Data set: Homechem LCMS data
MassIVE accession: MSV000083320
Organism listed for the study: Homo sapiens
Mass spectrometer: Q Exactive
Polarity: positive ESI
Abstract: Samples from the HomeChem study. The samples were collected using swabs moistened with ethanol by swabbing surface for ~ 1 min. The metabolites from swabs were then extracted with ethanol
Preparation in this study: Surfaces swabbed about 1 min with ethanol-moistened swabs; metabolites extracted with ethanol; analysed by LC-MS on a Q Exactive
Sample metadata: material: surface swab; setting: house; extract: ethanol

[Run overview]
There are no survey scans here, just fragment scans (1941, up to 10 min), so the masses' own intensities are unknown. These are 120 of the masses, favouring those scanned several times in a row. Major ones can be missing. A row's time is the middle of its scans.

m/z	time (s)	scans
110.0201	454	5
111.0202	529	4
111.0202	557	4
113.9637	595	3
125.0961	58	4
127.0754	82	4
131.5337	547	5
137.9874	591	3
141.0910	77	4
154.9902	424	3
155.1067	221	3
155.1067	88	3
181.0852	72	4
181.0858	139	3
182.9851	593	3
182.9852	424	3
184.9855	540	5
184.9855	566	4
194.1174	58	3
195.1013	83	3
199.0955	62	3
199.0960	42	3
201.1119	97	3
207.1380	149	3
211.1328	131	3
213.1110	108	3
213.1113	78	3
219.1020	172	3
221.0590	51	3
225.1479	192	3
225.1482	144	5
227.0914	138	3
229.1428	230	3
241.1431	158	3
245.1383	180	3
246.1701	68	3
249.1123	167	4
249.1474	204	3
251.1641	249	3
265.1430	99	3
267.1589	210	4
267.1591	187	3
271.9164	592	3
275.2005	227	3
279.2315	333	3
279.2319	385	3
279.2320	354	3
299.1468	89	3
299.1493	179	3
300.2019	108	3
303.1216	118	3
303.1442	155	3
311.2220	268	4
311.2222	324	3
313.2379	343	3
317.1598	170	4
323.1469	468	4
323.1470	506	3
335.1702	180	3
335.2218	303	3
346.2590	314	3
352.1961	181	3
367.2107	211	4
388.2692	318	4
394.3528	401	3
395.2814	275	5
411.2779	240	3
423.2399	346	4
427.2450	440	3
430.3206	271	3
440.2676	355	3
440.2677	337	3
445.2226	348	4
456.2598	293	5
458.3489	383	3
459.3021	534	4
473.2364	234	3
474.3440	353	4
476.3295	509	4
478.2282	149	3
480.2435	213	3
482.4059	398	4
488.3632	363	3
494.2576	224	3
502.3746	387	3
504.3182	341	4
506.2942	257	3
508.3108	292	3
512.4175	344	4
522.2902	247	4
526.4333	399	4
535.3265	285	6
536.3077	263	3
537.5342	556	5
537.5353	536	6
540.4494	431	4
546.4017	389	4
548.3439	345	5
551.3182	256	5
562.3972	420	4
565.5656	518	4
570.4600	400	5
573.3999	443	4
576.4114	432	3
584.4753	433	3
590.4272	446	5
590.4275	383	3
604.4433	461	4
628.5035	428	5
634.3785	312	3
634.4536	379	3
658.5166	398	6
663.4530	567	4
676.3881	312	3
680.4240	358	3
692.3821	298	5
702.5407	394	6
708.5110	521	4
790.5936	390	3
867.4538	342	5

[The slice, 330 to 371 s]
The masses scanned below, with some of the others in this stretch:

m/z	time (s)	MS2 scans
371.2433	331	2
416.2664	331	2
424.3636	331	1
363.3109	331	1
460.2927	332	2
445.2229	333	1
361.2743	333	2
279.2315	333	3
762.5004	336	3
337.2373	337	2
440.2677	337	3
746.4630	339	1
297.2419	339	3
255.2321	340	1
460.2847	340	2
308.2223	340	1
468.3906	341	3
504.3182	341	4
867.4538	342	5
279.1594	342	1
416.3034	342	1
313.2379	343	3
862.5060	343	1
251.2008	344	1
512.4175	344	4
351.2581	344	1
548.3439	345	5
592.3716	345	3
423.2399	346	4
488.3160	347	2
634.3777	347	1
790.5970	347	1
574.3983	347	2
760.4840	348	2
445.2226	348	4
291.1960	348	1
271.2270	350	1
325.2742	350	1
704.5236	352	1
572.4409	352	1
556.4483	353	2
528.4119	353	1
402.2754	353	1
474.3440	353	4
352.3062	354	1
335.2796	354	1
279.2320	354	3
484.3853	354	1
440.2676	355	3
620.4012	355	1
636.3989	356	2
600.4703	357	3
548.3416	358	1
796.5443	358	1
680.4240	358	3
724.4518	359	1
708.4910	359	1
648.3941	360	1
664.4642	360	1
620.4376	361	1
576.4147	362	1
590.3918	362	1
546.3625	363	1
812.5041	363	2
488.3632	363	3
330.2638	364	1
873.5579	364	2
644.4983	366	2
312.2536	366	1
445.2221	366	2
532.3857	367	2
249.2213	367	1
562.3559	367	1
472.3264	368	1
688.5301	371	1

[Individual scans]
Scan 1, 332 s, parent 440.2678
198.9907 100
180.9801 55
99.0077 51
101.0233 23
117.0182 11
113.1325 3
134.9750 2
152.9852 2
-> Level 3: C20H38O7S | [M+NH4]+ | Docusate or isomer | CCCCC(CC)COC(=O)CC(C(=O)OCC(CC)CCCC)S(=O)(=O)O.
Fragment ions:
  198.9907 C4H7O7S+
  180.9801 C4H5O6S+
  152.9852 C3H5O5S+
  117.0182 C4H5O4+
  101.0233 C4H5O3+
  99.0077 C4H3O3+

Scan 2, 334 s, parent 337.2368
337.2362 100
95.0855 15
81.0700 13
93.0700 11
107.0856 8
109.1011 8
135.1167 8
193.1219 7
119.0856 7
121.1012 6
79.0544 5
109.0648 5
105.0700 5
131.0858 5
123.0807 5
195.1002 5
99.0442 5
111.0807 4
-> The ion is C20H33O4+.
Fragment ions:
  337.2362 precursor
  193.1219 C12H17O2+
  135.1167 C10H15+
  131.0858 C10H11+
  119.0856 C9H11+
  111.0807 C7H11O+
  109.1011 C8H13+
  109.0648 C7H9O+
  107.0856 C8H11+
  105.0700 C8H9+
  99.0442 C5H7O2+
  95.0855 C7H11+
  93.0700 C7H9+
  81.0700 C6H9+
  79.0544 C6H7+

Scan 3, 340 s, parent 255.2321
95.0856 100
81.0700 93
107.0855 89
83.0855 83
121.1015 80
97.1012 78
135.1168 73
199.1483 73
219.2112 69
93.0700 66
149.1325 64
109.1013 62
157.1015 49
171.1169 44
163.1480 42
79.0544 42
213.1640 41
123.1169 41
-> The ion is C16H31O2+. Likely class: Fatty Acyls.
Fragment ions:
  219.2112 C16H27+ (loss of 2 H2O)
  135.1168 C10H15+
  123.1169 C9H15+
  109.1013 C8H13+
  107.0855 C8H11+
  97.1012 C7H13+
  95.0856 C7H11+
  93.0700 C7H9+
  83.0855 C6H11+
  81.0700 C6H9+
  79.0544 C6H7+

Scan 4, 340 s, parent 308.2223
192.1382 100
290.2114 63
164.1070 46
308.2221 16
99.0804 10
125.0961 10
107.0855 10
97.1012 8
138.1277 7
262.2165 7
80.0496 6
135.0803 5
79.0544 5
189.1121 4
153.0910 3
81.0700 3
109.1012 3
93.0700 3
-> Ion C18H30NO3+, likely [M+H]+ of C18H29NO3; structure open.
Chance of each structure for C18H29NO3 [M+H]+:
  CCCCCc1ccc(C(=O)CCCCCCCC(=O)O)[nH]1 (in silico): 0.19
  other: 0.81
Fragment ions:
  308.2221 precursor
  290.2114 C18H28NO2+ (loss of H2O)
  262.2165 C17H28NO+ (loss of CH2O2)
  192.1382 C12H18NO+
  164.1070 C10H14NO+
  138.1277 C9H16N+
  107.0855 C8H11+
  99.0804 C6H11O+
  97.1012 C7H13+
  80.0496 C5H6N+
  79.0544 C6H7+

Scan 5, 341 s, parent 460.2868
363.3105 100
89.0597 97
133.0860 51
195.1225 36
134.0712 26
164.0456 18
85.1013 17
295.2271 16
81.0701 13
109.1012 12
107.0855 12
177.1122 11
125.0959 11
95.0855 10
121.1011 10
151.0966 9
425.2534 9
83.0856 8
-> By mass alone: 151.0966 C6H15O4+, 134.0712 C7H8N3+, 133.0860 C6H13O3+, 109.1012 C8H13+, 107.0855 C8H11+, 95.0855 C7H11+, 89.0597 C4H9O2+, 85.1013 C6H13+, 83.0856 C6H11+, 81.0701 C6H9+. Commonly read as 133.0860 (polyethylene glycol unit), 89.0597 (polyethylene glycol unit), though other structures fit.

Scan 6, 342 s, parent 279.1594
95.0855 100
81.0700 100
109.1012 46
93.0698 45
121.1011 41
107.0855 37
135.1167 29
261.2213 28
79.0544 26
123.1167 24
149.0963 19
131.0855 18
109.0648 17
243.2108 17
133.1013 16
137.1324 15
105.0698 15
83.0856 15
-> Ion C16H23O4+, likely [M+H]+ of C16H22O4; structure open.
Fragment ions:
  149.0963 C10H13O+
  137.1324 C10H17+
  135.1167 C10H15+
  133.1013 C10H13+
  131.0855 C10H11+
  123.1167 C9H15+
  109.1012 C8H13+
  109.0648 C7H9O+
  107.0855 C8H11+
  105.0698 C8H9+
  95.0855 C7H11+
  93.0698 C7H9+
  83.0856 C6H11+
  81.0700 C6H9+
  79.0544 C6H7+

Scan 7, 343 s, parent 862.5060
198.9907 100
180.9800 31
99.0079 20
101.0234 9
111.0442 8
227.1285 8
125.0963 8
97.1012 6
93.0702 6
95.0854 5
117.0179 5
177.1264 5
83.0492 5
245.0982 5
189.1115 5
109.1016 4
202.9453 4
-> By mass alone: 111.0442 C6H7O2+, 101.0234 C4H5O3+, 99.0079 C4H3O3+, 97.1012 C7H13+, 95.0854 C7H11+, 93.0702 C7H9+.

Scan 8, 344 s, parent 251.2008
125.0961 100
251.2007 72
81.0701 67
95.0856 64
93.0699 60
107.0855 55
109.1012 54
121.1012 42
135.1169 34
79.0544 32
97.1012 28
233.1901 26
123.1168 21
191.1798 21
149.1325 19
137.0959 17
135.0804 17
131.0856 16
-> The ion is C16H27O2+.
Fragment ions:
  251.2007 precursor
  233.1901 C16H25O+ (loss of H2O)
  191.1798 C14H23+ (loss of C2H4O2)
  149.1325 C11H17+
  137.0959 C9H13O+
  135.1169 C10H15+
  131.0856 C10H11+
  123.1168 C9H15+
  109.1012 C8H13+
  107.0855 C8H11+
  97.1012 C7H13+
  95.0856 C7H11+
  93.0699 C7H9+
  81.0701 C6H9+
  79.0544 C6H7+

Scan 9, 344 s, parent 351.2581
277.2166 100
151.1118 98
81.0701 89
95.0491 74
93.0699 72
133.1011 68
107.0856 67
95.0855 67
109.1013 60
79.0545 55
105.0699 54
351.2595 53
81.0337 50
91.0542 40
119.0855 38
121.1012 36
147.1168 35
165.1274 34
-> By mass alone: 151.1118 C10H15O+, 147.1168 C11H15+, 133.1011 C10H13+, 119.0855 C9H11+, 109.1013 C8H13+, 107.0856 C8H11+, 105.0699 C8H9+, 95.0855 C7H11+, 95.0491 C6H7O+, 93.0699 C7H9+, 91.0542 C7H7+, 81.0701 C6H9+, 81.0337 C5H5O+, 79.0545 C6H7+. Commonly read as 91.0542 (benzyl or tropylium), though other structures fit.

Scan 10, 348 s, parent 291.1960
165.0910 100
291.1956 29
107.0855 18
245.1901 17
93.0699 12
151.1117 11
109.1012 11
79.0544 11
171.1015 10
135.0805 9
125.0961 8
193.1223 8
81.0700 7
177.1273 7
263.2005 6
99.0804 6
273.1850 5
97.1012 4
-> The ion is C18H27O3+.
Fragment ions:
  291.1956 precursor
  273.1850 C18H25O2+ (loss of H2O)
  263.2005 C17H27O2+ (loss of CO)
  245.1901 C17H25O+ (loss of CH2O2)
  193.1223 C12H17O2+ (loss of C6H10O)
  177.1273 C12H17O+
  171.1015 C9H15O3+
  165.0910 C10H13O2+
  151.1117 C10H15O+
  109.1012 C8H13+
  107.0855 C8H11+
  99.0804 C6H11O+
  97.1012 C7H13+
  93.0699 C7H9+
  81.0700 C6H9+
  79.0544 C6H7+

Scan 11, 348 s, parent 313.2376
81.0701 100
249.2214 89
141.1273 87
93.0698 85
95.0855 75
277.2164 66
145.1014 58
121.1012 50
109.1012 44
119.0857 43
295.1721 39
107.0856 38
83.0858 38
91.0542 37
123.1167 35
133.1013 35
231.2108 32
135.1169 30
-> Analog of 8-hydroxy-8-(3-octyloxiran-2-yl)octanoic acid (CCCCCCCCC1OC1C(O)CCCCCCC(=O)O); mass difference -2.0157, -H2. Ion C18H33O4+, neutral C18H32O4. The formula is firmer than the structure.
Fragment ions:
  277.2164 C18H29O2+ (loss of 2 H2O)
  249.2214 C17H29O+ (loss of CH2O2 + H2O)
  231.2108 C17H27+
  145.1014 C11H13+
  141.1273 C9H17O+
  135.1169 C10H15+
  133.1013 C10H13+
  123.1167 C9H15+
  119.0857 C9H11+
  109.1012 C8H13+
  107.0856 C8H11+
  95.0855 C7H11+
  93.0698 C7H9+
  91.0542 C7H7+
  83.0858 C6H11+
  81.0701 C6H9+

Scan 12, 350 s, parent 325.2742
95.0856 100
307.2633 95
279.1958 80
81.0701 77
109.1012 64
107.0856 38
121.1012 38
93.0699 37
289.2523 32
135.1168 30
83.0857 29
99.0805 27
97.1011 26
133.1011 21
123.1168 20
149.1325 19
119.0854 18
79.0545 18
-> The ion is C20H37O3+.
Fragment ions:
  307.2633 C20H35O2+ (loss of H2O)
  289.2523 C20H33O+ (loss of 2 H2O)
  149.1325 C11H17+
  135.1168 C10H15+
  133.1011 C10H13+
  123.1168 C9H15+
  119.0854 C9H11+
  109.1012 C8H13+
  107.0856 C8H11+
  99.0805 C6H11O+
  97.1011 C7H13+
  95.0856 C7H11+
  93.0699 C7H9+
  83.0857 C6H11+
  81.0701 C6H9+
  79.0545 C6H7+

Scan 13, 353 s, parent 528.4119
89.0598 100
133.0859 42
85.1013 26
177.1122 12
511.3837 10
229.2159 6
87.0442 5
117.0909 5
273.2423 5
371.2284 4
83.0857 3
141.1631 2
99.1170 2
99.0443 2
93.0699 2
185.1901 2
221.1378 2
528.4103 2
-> Ion C26H58NO9+, likely [M+NH4]+ of C26H54O9; structure open. Likely class: Organooxygen compounds.
Chance of each structure for C26H54O9 [M+NH4]+:
  CCCCCCCCCCOCCOCCOCCOCCOCCOCCOCCOCCO: 0.46
  CC(C)CCCCCCCOCCOCCOCCOCCOCCOCCOCCOCCO: 0.05
  other: 0.49
Fragment ions:
  528.4103 precursor
  511.3837 C26H55O9+ (loss of NH3)
  371.2284 C16H35O9+
  273.2423 C16H33O3+
  229.2159 C14H29O2+
  177.1122 C8H17O4+
  133.0859 C6H13O3+
  117.0909 C6H13O2+
  89.0598 C4H9O2+
  87.0442 C4H7O2+
  85.1013 C6H13+

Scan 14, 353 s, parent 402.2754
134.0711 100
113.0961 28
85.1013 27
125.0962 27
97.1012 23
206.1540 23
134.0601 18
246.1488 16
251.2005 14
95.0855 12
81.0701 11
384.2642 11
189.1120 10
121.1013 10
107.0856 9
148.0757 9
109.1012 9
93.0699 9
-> Ion C23H36N3O3+, likely [M+H]+ of C23H35N3O3; structure open.
Fragment ions:
  384.2642 C23H34N3O2+ (loss of H2O)
  251.2005 C16H27O2+
  246.1488 C15H20NO2+
  206.1540 C13H20NO+
  148.0757 C9H10NO+
  134.0711 C7H8N3+
  134.0601 C8H8NO+
  113.0961 C7H13O+
  109.1012 C8H13+
  107.0856 C8H11+
  97.1012 C7H13+
  95.0855 C7H11+
  93.0699 C7H9+
  85.1013 C6H13+
  81.0701 C6H9+

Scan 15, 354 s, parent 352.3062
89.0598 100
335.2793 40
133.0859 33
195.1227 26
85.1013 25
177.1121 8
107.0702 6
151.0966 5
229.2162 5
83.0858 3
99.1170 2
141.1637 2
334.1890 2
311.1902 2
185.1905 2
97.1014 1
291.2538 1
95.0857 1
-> Ion C18H42NO5+, likely [M+NH4]+ of C18H38O5; structure open. Likely class: Organooxygen compounds.
Chance of each structure for C18H38O5 [M+NH4]+:
  2-[2-[2-(2-decoxyethoxy)ethoxy]ethoxy]ethanol, CCCCCCCCCCOCCOCCOCCOCCO: 0.37
  2-[2-[2-[2-(8-methylnonoxy)ethoxy]ethoxy]ethoxy]ethanol, CC(C)CCCCCCCOCCOCCOCCOCCO: 0.05
  other: 0.58
Fragment ions:
  335.2793 C18H39O5+ (loss of NH3)
  195.1227 C8H19O5+
  151.0966 C6H15O4+
  107.0702 C4H11O3+
  85.1013 C6H13+

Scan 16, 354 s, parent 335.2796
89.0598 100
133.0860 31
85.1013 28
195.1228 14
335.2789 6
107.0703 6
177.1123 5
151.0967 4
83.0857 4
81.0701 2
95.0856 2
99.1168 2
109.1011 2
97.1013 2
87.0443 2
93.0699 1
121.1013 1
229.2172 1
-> Comes out with scan 15, and the two masses fit one molecule, C18H38O5, as [M+NH4]+ there and [M+H]+ here. That would make the ion C18H39O5+.
Fragment ions:
  335.2789 precursor
  229.2172 C14H29O2+
  195.1228 C8H19O5+
  151.0967 C6H15O4+
  107.0703 C4H11O3+
  87.0443 C4H7O2+
  83.0857 C6H11+

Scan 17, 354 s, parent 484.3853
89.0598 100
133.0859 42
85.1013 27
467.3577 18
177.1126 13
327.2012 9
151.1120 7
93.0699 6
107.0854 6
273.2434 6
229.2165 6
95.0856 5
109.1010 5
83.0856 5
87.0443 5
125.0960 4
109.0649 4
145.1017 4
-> Ion C24H54NO8+, likely [M+NH4]+ of C24H50O8; structure open. Likely class: Organooxygen compounds.
Chance of each structure for C24H50O8 [M+NH4]+:
  CCCCCCCCCCOCCOCCOCCOCCOCCOCCOCCO: 0.50
  other: 0.50
Fragment ions:
  467.3577 C24H51O8+ (loss of NH3)
  327.2012 C14H31O8+
  229.2165 C14H29O2+
  177.1126 C8H17O4+
  151.1120 C10H15O+
  145.1017 C11H13+
  133.0859 C6H13O3+
  109.1010 C8H13+
  109.0649 C7H9O+
  107.0854 C8H11+
  95.0856 C7H11+
  93.0699 C7H9+
  89.0598 C4H9O2+
  87.0443 C4H7O2+
  85.1013 C6H13+
  83.0856 C6H11+

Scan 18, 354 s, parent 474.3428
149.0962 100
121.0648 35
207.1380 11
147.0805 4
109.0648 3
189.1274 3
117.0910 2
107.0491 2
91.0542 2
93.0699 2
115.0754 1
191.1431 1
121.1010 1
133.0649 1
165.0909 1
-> Precursor ion composition C25H48NO7+; no structure assigned.
Fragment ions:
  207.1380 C13H19O2+
  149.0962 C10H13O+
  147.0805 C10H11O+
  121.0648 C8H9O+

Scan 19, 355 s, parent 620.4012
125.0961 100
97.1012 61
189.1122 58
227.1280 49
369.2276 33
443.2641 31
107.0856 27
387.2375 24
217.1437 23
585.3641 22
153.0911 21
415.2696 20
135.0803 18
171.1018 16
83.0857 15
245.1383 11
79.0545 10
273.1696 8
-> Ion C31H58NO11+, likely [M+NH4]+ of C31H54O11; structure open.
Fragment ions:
  585.3641 C31H53O10+ (loss of H2O + NH3)
  443.2641 C23H39O8+
  415.2696 C22H39O7+
  387.2375 C20H35O7+
  369.2276 C20H33O6+
  273.1696 C14H25O5+
  245.1383 C12H21O5+
  227.1280 C12H19O4+
  217.1437 C11H21O4+
  189.1122 C9H17O4+
  171.1018 C9H15O3+
  153.0911 C9H13O2+
  107.0856 C8H11+
  97.1012 C7H13+
  83.0857 C6H11+
  79.0545 C6H7+

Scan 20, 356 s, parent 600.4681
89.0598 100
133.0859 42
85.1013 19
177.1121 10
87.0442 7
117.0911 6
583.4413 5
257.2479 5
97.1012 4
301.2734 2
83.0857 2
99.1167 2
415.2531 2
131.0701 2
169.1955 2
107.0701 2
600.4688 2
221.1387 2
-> The ion is C30H66NO10+.
Fragment ions:
  600.4688 precursor
  583.4413 C30H63O10+ (loss of NH3)
  257.2479 C16H33O2+
  177.1121 C8H17O4+
  133.0859 C6H13O3+
  117.0911 C6H13O2+
  97.1012 C7H13+
  89.0598 C4H9O2+
  87.0442 C4H7O2+
  85.1013 C6H13+

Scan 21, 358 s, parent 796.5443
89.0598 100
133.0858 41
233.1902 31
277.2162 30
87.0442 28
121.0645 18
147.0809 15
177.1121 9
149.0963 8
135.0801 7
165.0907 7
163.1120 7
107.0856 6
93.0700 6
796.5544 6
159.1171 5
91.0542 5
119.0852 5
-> Ion C40H78NO14+, likely [M+NH4]+ of C40H74O14; structure open.
Chance of each structure for C40H74O14 [M+NH4]+:
  Triton X-100.13, CC(C)(C)CC(C)(C)c1ccc(OCCOCCOCCOCCOCCOCCOCCOCCOCCOCCOCCOCCOCCO)cc1: 0.48
  CCCCCCCCc1ccc(OCCOCCOCCOCCOCCOCCOCCOCCOCCOCCOCCOCCOCCO)cc1: 0.15
  other: 0.37
Fragment ions:
  277.2162 C18H29O2+
  233.1902 C16H25O+
  177.1121 C8H17O4+
  165.0907 C10H13O2+
  163.1120 C11H15O+
  159.1171 C12H15+
  149.0963 C10H13O+
  147.0809 C10H11O+
  133.0858 C6H13O3+
  121.0645 C8H9O+
  119.0852 C9H11+
  107.0856 C8H11+
  93.0700 C7H9+
  91.0542 C7H7+
  89.0598 C4H9O2+
  87.0442 C4H7O2+

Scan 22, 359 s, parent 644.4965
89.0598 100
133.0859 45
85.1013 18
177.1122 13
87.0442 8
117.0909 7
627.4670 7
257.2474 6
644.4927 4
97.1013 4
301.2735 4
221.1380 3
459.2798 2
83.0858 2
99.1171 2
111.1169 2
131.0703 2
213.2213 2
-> The ion is C32H70NO11+.
Fragment ions:
  644.4927 precursor
  627.4670 C32H67O11+ (loss of NH3)
  257.2474 C16H33O2+
  177.1122 C8H17O4+
  133.0859 C6H13O3+
  117.0909 C6H13O2+
  89.0598 C4H9O2+
  87.0442 C4H7O2+
  85.1013 C6H13+

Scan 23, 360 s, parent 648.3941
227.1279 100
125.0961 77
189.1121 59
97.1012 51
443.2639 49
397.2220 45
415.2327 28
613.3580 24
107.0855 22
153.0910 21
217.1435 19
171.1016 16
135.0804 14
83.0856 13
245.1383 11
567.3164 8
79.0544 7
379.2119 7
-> Ion C32H58NO12+, likely [M+NH4]+ of C32H54O12; structure open.
Fragment ions:
  613.3580 C32H53O11+ (loss of H2O + NH3)
  567.3164 C30H47O10+
  443.2639 C23H39O8+
  415.2327 C21H35O8+
  397.2220 C21H33O7+
  245.1383 C12H21O5+
  227.1279 C12H19O4+
  217.1435 C11H21O4+
  189.1121 C9H17O4+
  171.1016 C9H15O3+
  153.0910 C9H13O2+
  107.0855 C8H11+
  97.1012 C7H13+
  83.0856 C6H11+
  79.0544 C6H7+

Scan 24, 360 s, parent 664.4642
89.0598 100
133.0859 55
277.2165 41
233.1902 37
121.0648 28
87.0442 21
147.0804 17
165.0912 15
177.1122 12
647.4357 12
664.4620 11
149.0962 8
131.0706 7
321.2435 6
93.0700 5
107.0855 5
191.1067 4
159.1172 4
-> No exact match. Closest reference: Nonoxynol-9, CCCCCCCCCc1ccc(OCCOCCOCCOCCOCCOCCOCCOCCOCCO)cc1 ([M+NH4]+ 634.4525), shifted by +30.0106 (+CH2O). Formula C34H62O11, [M+NH4]+. Treat the relationship as a lead only.
Fragment ions:
  664.4620 precursor
  647.4357 C34H63O11+ (loss of NH3)
  277.2165 C18H29O2+
  191.1067 C12H15O2+
  177.1122 C8H17O4+
  165.0912 C10H13O2+
  149.0962 C10H13O+
  147.0804 C10H11O+
  133.0859 C6H13O3+
  131.0706 C6H11O3+
  121.0648 C8H9O+
  93.0700 C7H9+
  89.0598 C4H9O2+
  87.0442 C4H7O2+

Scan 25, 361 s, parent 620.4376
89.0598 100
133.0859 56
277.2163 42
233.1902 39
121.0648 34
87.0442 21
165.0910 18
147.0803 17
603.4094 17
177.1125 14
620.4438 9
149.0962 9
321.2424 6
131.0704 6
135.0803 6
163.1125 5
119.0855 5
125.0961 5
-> Level 3: related to the [M+NH4]+ ion of Nonoxynol-9, CCCCCCCCCc1ccc(OCCOCCOCCOCCOCCOCCOCCOCCOCCO)cc1, with -CH2 (-14.0157 Da). So [M+NH4]+ of C32H58O10. Suggests one CH2 fewer (demethylated form or lower homolog). The scaffold is a hypothesis.
Fragment ions:
  620.4438 precursor
  603.4094 C32H59O10+ (loss of NH3)
  321.2424 C20H33O3+
  277.2163 C18H29O2+
  233.1902 C16H25O+
  177.1125 C8H17O4+
  165.0910 C10H13O2+
  163.1125 C11H15O+
  149.0962 C10H13O+
  147.0803 C10H11O+
  133.0859 C6H13O3+
  131.0704 C6H11O3+
  121.0648 C8H9O+
  119.0855 C9H11+
  89.0598 C4H9O2+
  87.0442 C4H7O2+

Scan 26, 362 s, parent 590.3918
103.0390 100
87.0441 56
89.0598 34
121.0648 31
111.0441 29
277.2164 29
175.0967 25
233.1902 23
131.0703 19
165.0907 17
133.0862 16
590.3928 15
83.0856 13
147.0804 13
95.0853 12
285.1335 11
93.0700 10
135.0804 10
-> Ion C30H56NO10+, likely [M+NH4]+ of C30H52O10; structure open.
Chance of each structure for C30H52O10 [M+NH4]+:
  CC(C)(C)CC(C)(C)c1ccc(OCCOCCOCCOCCOCCOCCOCCOCC(=O)O)cc1 (in silico): 0.18
  CCCCCCCCc1ccc(OCCOCCOCCOCCOCCOCCOCCOCC(=O)O)cc1: 0.07
  other: 0.75
Fragment ions:
  590.3928 precursor
  285.1335 C14H21O6+
  277.2164 C18H29O2+
  233.1902 C16H25O+
  175.0967 C8H15O4+
  165.0907 C10H13O2+
  147.0804 C10H11O+
  133.0862 C6H13O3+
  131.0703 C6H11O3+
  121.0648 C8H9O+
  111.0441 C6H7O2+
  103.0390 C4H7O3+
  95.0853 C7H11+
  93.0700 C7H9+
  89.0598 C4H9O2+
  87.0441 C4H7O2+
  83.0856 C6H11+

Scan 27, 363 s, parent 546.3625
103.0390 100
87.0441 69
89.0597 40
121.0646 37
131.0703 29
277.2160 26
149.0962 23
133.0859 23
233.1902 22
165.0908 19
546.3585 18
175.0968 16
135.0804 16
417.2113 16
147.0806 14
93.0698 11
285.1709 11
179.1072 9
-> Ion C28H52NO9+, likely [M+NH4]+ of C28H48O9; structure open. Likely class: Benzene and substituted derivatives.
Chance of each structure for C28H48O9 [M+NH4]+:
  CC(C)(C)CC(C)(C)c1ccc(OCCOCCOCCOCCOCCOCCOCC(=O)O)cc1 (in silico): 0.22
  CCCCCCCCc1ccc(OCCOCCOCCOCCOCCOCCOCC(=O)O)cc1: 0.06
  other: 0.72
Fragment ions:
  546.3585 precursor
  417.2113 C20H33O9+
  277.2160 C18H29O2+
  233.1902 C16H25O+
  179.1072 C11H15O2+
  175.0968 C8H15O4+
  165.0908 C10H13O2+
  149.0962 C10H13O+
  147.0806 C10H11O+
  133.0859 C6H13O3+
  131.0703 C6H11O3+
  121.0646 C8H9O+
  103.0390 C4H7O3+
  93.0698 C7H9+
  89.0597 C4H9O2+
  87.0441 C4H7O2+

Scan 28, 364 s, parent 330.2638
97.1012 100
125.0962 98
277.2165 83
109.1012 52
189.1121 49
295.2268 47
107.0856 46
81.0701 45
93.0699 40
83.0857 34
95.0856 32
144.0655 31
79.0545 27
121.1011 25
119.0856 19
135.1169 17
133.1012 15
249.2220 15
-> The ion is C18H36NO4+.
Fragment ions:
  295.2268 C18H31O3+ (loss of H2O + NH3)
  277.2165 C18H29O2+ (loss of 2 H2O + NH3)
  249.2220 C17H29O+
  189.1121 C9H17O4+
  135.1169 C10H15+
  133.1012 C10H13+
  119.0856 C9H11+
  109.1012 C8H13+
  107.0856 C8H11+
  97.1012 C7H13+
  95.0856 C7H11+
  93.0699 C7H9+
  83.0857 C6H11+
  81.0701 C6H9+
  79.0545 C6H7+

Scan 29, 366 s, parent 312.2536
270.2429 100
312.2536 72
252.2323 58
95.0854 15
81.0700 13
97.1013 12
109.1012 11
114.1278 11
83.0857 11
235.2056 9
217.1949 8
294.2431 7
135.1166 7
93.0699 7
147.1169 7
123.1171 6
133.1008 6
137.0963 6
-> The ion is C18H34NO3+.
Fragment ions:
  312.2536 precursor
  294.2431 C18H32NO2+ (loss of H2O)
  270.2429 C16H32NO2+ (loss of C2H2O)
  252.2323 C16H30NO+ (loss of C2H4O2)
  235.2056 C16H27O+ (loss of C2H7NO2)
  217.1949 C16H25+
  147.1169 C11H15+
  137.0963 C9H13O+
  135.1166 C10H15+
  133.1008 C10H13+
  123.1171 C9H15+
  114.1278 C7H16N+
  109.1012 C8H13+
  97.1013 C7H13+
  95.0854 C7H11+
  93.0699 C7H9+
  83.0857 C6H11+
  81.0700 C6H9+

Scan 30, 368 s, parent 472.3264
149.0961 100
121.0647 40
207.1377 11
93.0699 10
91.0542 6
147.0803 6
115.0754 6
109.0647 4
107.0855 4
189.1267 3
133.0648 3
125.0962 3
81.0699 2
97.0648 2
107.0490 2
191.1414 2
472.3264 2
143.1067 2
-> Tentative formulas, best first: C25H46NO7+, score 0.80. If C25H46NO7+: fragment formulas: 207.1377 C13H19O2+, 149.0961 C10H13O+, 147.0803 C10H11O+, 121.0647 C8H9O+, 115.0754 C6H11O2+, 109.0647 C7H9O+, 93.0699 C7H9+, 91.0542 C7H7+.

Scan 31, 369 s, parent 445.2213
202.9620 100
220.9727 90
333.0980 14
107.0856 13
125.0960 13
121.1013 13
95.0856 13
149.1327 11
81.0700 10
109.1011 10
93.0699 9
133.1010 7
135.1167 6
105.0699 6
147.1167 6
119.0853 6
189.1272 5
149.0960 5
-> [M+Na]+ of C20H38O7S; a weak lead is Docusate, CCCCC(CC)COC(=O)CC(C(=O)OCC(CC)CCCC)S(=O)(=O)O or something close to it.
Chance of each structure for C20H38O7S [M+Na]+:
  Docusate, CCCCC(CC)COC(=O)CC(C(=O)OCC(CC)CCCC)S(=O)(=O)O: 0.31
  1,4-di(octan-3-yloxy)-1,4-dioxobutane-2-sulfonic acid, CCCCCC(CC)OC(=O)CC(C(=O)OC(CC)CCCCC)S(=O)(=O)O: 0.05
  1,4-di(octan-2-yloxy)-1,4-dioxobutane-2-sulfonic acid, CCCCCCC(C)OC(=O)CC(C(=O)OC(C)CCCCCC)S(=O)(=O)O: 0.04
  CCCCCC(C)(C)OC(=O)CC(C(=O)OC(C)(C)CCCCC)S(=O)(=O)O: 0.04
  other: 0.56
Fragment ions:
  333.0980 C12H22NaO7S+
  220.9727 C4H6NaO7S+
  202.9620 C4H4NaO6S+
  189.1272 C13H17O+
  149.1327 C11H17+
  149.0960 C10H13O+
  147.1167 C11H15+
  135.1167 C10H15+
  133.1010 C10H13+
  119.0853 C9H11+
  109.1011 C8H13+
  107.0856 C8H11+
  105.0699 C8H9+
  95.0856 C7H11+
  93.0699 C7H9+
  81.0700 C6H9+

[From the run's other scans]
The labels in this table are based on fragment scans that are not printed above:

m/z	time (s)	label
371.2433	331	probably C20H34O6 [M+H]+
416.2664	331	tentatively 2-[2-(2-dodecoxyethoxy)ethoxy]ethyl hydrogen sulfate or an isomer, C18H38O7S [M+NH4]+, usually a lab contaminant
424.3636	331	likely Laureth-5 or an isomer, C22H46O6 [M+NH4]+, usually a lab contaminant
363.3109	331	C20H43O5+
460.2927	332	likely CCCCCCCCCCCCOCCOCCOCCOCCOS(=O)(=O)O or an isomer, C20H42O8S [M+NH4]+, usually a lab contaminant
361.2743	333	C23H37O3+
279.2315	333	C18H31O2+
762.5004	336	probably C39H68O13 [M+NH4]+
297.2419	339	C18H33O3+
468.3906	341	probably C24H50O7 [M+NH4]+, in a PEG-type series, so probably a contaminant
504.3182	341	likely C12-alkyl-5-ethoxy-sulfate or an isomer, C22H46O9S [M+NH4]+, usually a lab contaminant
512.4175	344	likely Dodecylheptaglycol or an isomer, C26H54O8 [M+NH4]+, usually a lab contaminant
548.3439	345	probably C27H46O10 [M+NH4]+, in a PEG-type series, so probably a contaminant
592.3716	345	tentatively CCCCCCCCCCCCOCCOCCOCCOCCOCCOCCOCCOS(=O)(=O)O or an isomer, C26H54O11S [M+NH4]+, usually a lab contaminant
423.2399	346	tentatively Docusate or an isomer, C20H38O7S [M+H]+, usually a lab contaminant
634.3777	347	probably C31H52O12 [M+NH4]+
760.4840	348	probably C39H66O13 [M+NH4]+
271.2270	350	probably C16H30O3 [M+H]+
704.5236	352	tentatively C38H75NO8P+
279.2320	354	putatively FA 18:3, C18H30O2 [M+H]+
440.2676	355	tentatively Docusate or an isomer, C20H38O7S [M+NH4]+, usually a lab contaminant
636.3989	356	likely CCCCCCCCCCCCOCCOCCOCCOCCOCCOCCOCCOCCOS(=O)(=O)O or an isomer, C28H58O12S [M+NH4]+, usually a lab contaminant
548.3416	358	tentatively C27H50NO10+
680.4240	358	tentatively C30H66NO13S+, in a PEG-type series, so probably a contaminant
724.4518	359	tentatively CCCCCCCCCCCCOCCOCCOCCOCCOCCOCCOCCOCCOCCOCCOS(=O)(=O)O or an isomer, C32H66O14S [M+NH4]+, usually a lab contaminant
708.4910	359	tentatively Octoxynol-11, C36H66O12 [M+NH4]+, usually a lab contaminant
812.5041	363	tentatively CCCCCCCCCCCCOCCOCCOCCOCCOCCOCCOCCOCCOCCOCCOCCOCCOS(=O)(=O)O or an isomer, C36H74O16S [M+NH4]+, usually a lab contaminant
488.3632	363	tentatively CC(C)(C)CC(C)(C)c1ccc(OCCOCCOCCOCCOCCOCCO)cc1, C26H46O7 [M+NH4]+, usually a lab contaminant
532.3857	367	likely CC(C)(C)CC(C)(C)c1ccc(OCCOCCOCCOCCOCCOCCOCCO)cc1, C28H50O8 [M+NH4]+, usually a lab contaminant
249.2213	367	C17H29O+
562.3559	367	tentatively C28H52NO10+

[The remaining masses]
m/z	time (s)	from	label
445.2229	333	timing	probably [M+Na]+ of the molecule that gives 440.2677 (tentatively Docusate or an isomer), usually a lab contaminant
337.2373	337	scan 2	C20H33O4+
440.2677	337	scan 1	tentatively Docusate or an isomer, C20H38O7S [M+NH4]+, usually a lab contaminant
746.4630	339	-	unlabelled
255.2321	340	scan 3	C16H31O2+
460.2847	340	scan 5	unlabelled
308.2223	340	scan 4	probably C18H29NO3 [M+H]+
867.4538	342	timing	probably [2M+Na]+ of the molecule that gives 440.2677 (tentatively Docusate or an isomer), usually a lab contaminant
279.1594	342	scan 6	probably C16H22O4 [M+H]+
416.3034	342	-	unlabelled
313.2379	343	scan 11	C18H33O4+
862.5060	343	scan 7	unlabelled
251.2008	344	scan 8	C16H27O2+
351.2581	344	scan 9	unlabelled
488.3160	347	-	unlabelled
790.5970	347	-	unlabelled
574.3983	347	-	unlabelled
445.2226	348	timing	probably [M+Na]+ of the molecule that gives 423.2399 (tentatively Docusate or an isomer), usually a lab contaminant
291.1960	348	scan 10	C18H27O3+
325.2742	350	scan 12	C20H37O3+
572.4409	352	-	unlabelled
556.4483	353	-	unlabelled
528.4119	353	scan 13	probably C26H54O9 [M+NH4]+
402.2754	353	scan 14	probably C23H35N3O3 [M+H]+
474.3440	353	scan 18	C25H48NO7+
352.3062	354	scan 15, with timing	probably [M+NH4]+ of the molecule that gives 335.2796 (C18H38O5)
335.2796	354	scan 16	probably C18H38O5 [M+H]+
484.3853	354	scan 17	probably C24H50O8 [M+NH4]+
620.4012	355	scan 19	probably C31H54O11 [M+NH4]+
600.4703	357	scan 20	C30H66NO10+, in a PEG-type series, so probably a contaminant
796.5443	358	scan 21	probably C40H74O14 [M+NH4]+
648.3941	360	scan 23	probably C32H54O12 [M+NH4]+
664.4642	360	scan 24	probably C34H62O11 [M+NH4]+
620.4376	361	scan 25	probably C32H58O10 [M+NH4]+
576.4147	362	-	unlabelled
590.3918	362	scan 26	probably C30H52O10 [M+NH4]+
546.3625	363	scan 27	probably C28H48O9 [M+NH4]+
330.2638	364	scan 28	C18H36NO4+
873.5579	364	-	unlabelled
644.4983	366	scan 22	C32H70NO11+, in a PEG-type series, so probably a contaminant
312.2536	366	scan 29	C18H34NO3+
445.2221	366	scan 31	tentatively Docusate or an isomer, C20H38O7S [M+Na]+, usually a lab contaminant
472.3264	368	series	probably a PEG-type polymer or detergent, in a series 44.026 Da apart in neutral mass
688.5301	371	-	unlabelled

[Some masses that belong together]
- At 337 s, 3 masses probably come from one molecule, tentatively Docusate or an isomer (C20H38O7S), usually a lab contaminant: 440.2677 [M+NH4]+, 445.2229 [M+Na]+ and 867.4538 [2M+Na]+.
- At 346 s, 2 masses probably come from one molecule, tentatively Docusate or an isomer (C20H38O7S), usually a lab contaminant: 423.2399 [M+H]+ and 445.2226 [M+Na]+.
- At 354 s, 2 masses probably come from one molecule, C18H38O5: 335.2796 [M+H]+ and 352.3062 [M+NH4]+.